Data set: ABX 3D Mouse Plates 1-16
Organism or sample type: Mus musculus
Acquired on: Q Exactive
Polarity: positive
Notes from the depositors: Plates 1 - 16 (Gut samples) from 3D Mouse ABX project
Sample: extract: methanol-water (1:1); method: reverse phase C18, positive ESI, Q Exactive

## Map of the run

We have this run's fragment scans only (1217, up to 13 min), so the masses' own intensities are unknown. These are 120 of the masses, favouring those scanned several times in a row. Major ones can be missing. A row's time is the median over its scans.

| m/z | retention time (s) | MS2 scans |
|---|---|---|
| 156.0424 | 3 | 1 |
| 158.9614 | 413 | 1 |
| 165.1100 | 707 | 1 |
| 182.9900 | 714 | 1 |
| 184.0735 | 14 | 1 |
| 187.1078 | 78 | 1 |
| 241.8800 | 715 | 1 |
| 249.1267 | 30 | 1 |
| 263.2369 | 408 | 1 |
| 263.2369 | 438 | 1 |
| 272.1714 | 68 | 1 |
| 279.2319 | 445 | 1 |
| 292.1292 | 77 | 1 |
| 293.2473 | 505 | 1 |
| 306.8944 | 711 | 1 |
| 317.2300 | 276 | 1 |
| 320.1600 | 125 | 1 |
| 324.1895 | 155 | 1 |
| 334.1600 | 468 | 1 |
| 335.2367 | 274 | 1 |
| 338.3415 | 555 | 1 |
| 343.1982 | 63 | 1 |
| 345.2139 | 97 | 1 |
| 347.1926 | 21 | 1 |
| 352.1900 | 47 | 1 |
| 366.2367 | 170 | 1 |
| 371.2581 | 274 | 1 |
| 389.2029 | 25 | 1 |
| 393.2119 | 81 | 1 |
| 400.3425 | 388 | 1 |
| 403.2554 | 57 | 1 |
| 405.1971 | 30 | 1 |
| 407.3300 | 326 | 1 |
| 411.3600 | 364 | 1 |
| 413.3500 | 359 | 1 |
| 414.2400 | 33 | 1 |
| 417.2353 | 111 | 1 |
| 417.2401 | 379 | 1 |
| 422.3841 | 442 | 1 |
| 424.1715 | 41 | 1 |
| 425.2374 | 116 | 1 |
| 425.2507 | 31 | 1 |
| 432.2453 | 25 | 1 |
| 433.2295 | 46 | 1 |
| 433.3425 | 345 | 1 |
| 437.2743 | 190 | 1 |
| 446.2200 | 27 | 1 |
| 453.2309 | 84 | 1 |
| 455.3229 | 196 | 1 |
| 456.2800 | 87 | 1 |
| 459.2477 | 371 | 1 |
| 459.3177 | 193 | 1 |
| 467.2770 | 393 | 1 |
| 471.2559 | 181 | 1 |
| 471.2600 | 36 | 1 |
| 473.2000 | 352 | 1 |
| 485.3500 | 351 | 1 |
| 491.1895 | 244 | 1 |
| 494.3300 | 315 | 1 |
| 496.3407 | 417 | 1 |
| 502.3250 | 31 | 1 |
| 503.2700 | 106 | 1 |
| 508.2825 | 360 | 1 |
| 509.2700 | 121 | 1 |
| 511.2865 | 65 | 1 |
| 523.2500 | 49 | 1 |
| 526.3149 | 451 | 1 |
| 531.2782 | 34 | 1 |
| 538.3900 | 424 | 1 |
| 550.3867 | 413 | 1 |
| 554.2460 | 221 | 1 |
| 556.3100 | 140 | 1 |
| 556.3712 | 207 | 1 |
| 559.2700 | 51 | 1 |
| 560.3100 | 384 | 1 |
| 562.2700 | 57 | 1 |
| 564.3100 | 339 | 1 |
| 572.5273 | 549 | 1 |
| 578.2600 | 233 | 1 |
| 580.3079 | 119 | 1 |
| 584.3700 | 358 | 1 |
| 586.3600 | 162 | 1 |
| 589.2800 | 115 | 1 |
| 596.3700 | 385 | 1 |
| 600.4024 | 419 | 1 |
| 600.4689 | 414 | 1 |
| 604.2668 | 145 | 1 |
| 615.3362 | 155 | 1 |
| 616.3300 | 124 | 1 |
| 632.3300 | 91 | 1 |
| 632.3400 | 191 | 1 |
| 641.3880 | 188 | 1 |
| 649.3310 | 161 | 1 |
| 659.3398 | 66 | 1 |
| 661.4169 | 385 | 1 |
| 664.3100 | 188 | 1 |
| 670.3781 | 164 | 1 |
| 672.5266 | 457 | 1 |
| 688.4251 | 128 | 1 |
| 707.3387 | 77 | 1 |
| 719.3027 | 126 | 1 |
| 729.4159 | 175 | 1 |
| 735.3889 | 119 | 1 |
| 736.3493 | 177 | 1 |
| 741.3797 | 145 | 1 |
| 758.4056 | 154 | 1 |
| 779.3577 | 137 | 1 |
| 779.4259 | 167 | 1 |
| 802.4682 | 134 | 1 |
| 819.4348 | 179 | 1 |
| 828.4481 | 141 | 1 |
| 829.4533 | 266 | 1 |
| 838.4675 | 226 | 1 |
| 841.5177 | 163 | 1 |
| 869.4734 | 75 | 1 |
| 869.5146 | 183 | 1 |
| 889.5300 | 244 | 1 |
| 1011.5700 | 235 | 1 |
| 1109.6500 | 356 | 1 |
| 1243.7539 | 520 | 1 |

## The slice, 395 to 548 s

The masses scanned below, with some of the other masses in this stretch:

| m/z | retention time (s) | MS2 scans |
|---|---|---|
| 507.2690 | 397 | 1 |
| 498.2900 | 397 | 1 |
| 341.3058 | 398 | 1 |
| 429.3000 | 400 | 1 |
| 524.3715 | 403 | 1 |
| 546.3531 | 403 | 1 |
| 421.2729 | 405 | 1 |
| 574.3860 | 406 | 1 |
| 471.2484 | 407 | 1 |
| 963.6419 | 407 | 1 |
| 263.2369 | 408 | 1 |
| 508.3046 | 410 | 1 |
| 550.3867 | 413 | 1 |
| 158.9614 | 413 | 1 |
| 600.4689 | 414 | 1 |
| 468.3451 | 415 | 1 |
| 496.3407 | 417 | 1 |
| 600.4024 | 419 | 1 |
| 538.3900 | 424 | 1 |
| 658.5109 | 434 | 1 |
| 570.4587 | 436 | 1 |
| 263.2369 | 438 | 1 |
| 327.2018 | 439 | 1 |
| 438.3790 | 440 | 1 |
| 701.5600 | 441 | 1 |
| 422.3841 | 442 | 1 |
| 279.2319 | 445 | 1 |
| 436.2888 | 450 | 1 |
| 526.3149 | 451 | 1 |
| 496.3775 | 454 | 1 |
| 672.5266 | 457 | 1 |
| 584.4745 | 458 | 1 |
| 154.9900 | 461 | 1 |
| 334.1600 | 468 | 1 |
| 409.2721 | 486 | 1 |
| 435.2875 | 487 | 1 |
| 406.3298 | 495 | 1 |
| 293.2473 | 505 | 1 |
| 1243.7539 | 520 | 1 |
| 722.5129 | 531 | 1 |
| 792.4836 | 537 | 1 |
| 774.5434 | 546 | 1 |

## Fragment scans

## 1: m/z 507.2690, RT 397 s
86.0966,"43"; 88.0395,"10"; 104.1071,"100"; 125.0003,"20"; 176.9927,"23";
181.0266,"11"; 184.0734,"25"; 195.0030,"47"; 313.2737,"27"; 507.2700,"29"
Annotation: Small ions: 104.1071 C5H14NO+, 88.0395 C3H6NO2+, 86.0966 C5H12N+. Commonly read as 104.1071 (choline), though other structures fit.

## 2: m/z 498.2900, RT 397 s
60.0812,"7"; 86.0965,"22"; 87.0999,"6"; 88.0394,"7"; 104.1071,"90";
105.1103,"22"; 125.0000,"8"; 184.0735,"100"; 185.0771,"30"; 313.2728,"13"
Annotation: Small ions: 104.1071 C5H14NO+, 88.0394 C3H6NO2+, 86.0965 C5H12N+, 60.0812 C3H10N+. Commonly read as 104.1071 (choline), though other structures fit.

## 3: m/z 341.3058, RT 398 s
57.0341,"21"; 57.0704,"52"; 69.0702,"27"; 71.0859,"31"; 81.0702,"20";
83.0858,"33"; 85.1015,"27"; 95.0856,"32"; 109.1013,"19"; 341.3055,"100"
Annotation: Likely the lipid MG 18:0 (C21H42O4, [M+H-H2O]+).
Annotated peaks:
- 57.0341: C3H5O+
- 57.0704: C4H9+
- 69.0702: C5H9+
- 71.0859: C5H11+
- 81.0702: C6H9+
- 83.0858: C6H11+
- 85.1015: C6H13+
- 95.0856: C7H11+
- 109.1013: C8H13+
- 341.3055: C21H41O3+ precursor

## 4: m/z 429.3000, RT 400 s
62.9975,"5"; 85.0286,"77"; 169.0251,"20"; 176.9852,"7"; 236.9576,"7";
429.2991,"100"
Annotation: Ion formula probably C27H41O4+.
Annotated peaks:
- 85.0286: C4H5O2+
- 429.2991: C27H41O4+ precursor

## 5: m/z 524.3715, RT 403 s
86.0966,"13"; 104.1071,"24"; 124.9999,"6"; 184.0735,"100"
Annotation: Fragments are those of a lysophosphatidylcholine. Mass fits LPC 18:0, C26H54NO7P, as [M+H]+.
Annotated peaks:
- 86.0966: C5H12N+
- 104.1071: C5H14NO+
- 124.9999: C2H6O4P+
- 184.0735: C5H15NO4P+

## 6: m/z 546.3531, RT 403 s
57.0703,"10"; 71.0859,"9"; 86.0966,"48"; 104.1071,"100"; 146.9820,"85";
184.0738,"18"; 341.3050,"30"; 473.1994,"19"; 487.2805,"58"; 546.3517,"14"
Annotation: Comes out with scan 5, and together they fit one molecule, C26H54NO7P, as [M+H]+ there and [M+Na]+ here. The ion is then C26H54NNaO7P+.
Annotated peaks:
- 57.0703: C4H9+
- 71.0859: C5H11+
- 86.0966: C5H12N+
- 104.1071: C5H14NO+
- 146.9820: C2H5NaO4P+
- 341.3050: C21H41O3+
- 487.2805: C23H45NaO7P+ loss of C3H9N
- 546.3517: C26H54NNaO7P+ precursor

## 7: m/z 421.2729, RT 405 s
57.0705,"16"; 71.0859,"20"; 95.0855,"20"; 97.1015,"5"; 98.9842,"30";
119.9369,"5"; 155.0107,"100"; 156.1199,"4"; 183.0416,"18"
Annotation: Ion formula probably C21H42O6P+.
Annotated peaks:
- 57.0705: C4H9+
- 71.0859: C5H11+
- 95.0855: C7H11+
- 97.1015: C7H13+
- 98.9842: H4O4P+
- 155.0107: C3H8O5P+
- 183.0416: C5H12O5P+
Possible structures for C21H41O6P [M+H]+ (probability):
- CPA(18:0/0:0), CCCCCCCCCCCCCCCCCC(=O)OCC1COP(=O)(O)O1 (41%)
- other (59%)

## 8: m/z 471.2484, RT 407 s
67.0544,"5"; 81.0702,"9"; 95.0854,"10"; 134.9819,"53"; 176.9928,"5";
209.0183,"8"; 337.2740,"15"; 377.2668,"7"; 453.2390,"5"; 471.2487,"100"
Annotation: Tentatively CCCCCC=CCC=CCCCCCCCC(=O)OCC(O)COP(=O)(O)OC or a related isomer (C22H41O7P, [M+Na]+).
Annotated peaks:
- 67.0544: C5H7+
- 81.0702: C6H9+
- 95.0854: C7H11+
- 134.9819: CH5NaO4P+
- 176.9928: C3H7NaO5P+
- 209.0183: C4H11NaO6P+
- 337.2740: C21H37O3+ loss of CH4NaO4P
- 377.2668: C21H38NaO4+ loss of CH3O3P
- 453.2390: C22H39NaO6P+ loss of H2O
- 471.2487: C22H41NaO7P+ precursor

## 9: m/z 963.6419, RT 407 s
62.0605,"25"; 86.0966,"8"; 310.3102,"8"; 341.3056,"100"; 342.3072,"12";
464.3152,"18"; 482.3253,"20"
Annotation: Ion formula probably C46H97N2O14P2+.
Annotated peaks:
- 62.0605: C2H8NO+
- 86.0966: C5H12N+
- 310.3102: C20H40NO+
- 341.3056: C21H41O3+

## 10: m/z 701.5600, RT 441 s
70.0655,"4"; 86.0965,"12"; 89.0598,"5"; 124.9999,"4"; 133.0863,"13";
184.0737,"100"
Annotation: Lipid: SM 34:2;O2 (C39H77N2O6P, [M+H]+).
Annotated peaks:
- 70.0655: C4H8N+
- 86.0965: C5H12N+
- 124.9999: C2H6O4P+
- 184.0737: C5H15NO4P+

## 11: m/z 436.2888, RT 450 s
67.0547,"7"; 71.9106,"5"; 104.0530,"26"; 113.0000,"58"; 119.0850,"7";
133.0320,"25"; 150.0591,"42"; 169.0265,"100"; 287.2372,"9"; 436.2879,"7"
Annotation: The ion is C25H42NO3S+. Much of the strong signal is not assigned to this ion.

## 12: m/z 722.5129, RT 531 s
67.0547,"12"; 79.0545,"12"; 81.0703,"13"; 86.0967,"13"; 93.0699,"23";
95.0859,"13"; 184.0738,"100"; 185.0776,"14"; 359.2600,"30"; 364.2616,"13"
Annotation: The ion is C41H73NO7P+.
Annotated peaks:
- 67.0547: C5H7+
- 79.0545: C6H7+
- 81.0703: C6H9+
- 86.0967: C5H12N+
- 93.0699: C7H9+
- 95.0859: C7H11+
- 184.0738: C5H15NO4P+
- 359.2600: C23H35O3+
- 364.2616: C18H39NO4P+

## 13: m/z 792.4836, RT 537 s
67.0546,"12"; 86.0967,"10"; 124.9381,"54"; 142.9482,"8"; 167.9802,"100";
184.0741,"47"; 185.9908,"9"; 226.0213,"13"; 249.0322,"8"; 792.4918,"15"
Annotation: Small ions: 86.0967 C5H12N+, 67.0546 C5H7+.

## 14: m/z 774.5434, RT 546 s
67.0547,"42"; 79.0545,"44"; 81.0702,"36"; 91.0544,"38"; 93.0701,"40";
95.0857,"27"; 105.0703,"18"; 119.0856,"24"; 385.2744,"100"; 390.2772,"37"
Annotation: The ion is C45H77NO7P+.
Annotated peaks:
- 67.0547: C5H7+
- 79.0545: C6H7+
- 81.0702: C6H9+
- 91.0544: C7H7+
- 93.0701: C7H9+
- 95.0857: C7H11+
- 105.0703: C8H9+
- 119.0856: C9H11+
- 385.2744: C25H37O3+
- 390.2772: C20H41NO4P+

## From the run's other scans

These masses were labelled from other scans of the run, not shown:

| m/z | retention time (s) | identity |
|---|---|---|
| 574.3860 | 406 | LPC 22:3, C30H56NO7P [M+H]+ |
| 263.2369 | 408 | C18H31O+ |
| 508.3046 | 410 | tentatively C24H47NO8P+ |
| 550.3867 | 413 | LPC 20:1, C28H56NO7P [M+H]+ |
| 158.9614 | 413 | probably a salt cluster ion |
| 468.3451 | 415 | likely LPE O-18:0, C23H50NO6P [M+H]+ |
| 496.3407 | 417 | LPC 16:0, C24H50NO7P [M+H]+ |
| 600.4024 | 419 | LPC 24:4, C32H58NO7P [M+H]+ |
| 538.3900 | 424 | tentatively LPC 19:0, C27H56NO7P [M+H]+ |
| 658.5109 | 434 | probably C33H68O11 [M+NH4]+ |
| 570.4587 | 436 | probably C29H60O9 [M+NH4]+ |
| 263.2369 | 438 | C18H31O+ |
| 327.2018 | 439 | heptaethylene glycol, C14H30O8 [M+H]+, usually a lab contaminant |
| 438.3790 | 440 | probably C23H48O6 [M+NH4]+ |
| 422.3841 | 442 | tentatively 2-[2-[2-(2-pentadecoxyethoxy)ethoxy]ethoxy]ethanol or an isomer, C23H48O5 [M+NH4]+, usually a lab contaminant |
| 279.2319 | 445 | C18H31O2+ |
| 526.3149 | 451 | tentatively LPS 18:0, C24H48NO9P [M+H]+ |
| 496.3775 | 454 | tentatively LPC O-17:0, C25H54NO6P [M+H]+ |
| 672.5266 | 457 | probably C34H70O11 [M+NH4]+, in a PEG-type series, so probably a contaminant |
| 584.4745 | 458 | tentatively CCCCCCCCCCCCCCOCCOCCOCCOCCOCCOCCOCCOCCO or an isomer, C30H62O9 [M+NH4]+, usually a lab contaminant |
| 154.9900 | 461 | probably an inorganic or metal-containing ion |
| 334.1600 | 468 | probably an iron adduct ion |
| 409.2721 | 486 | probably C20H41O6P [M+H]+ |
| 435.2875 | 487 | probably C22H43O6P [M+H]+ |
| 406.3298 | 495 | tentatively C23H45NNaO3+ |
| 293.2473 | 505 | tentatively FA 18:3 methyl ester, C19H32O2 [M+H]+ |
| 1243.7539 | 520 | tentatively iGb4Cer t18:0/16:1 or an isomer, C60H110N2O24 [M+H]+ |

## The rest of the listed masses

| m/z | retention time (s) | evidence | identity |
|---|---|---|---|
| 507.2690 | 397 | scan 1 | unassigned |
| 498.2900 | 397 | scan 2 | unassigned |
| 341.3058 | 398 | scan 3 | likely MG 18:0, C21H42O4 [M+H-H2O]+ |
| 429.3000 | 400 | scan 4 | tentatively C27H41O4+ |
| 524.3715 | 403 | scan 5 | LPC 18:0, C26H54NO7P [M+H]+ |
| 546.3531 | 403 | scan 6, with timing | probably [M+Na]+ of the molecule that gives 524.3715 (LPC 18:0) |
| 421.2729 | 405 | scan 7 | tentatively C21H42O6P+ |
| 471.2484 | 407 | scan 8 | tentatively CCCCCC=CCC=CCCCCCCCC(=O)OCC(O)COP(=O)(O)OC or an isomer, C22H41O7P [M+Na]+ |
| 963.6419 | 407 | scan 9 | tentatively C46H97N2O14P2+ |
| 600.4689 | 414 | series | probably an ethoxylated polymer, in a series with steps of C2H4O |
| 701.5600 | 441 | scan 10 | SM 34:2;O2, C39H77N2O6P [M+H]+ |
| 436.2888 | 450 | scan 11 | probably C25H42NO3S+ (the spectrum may be mixed) |
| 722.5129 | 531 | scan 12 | C41H73NO7P+ |
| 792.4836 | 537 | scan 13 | unassigned |
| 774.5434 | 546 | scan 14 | C45H77NO7P+ |

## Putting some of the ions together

- At 403 s, 2 masses probably come from one molecule, LPC 18:0 (C26H54NO7P): 524.3715 [M+H]+ and 546.3531 [M+Na]+.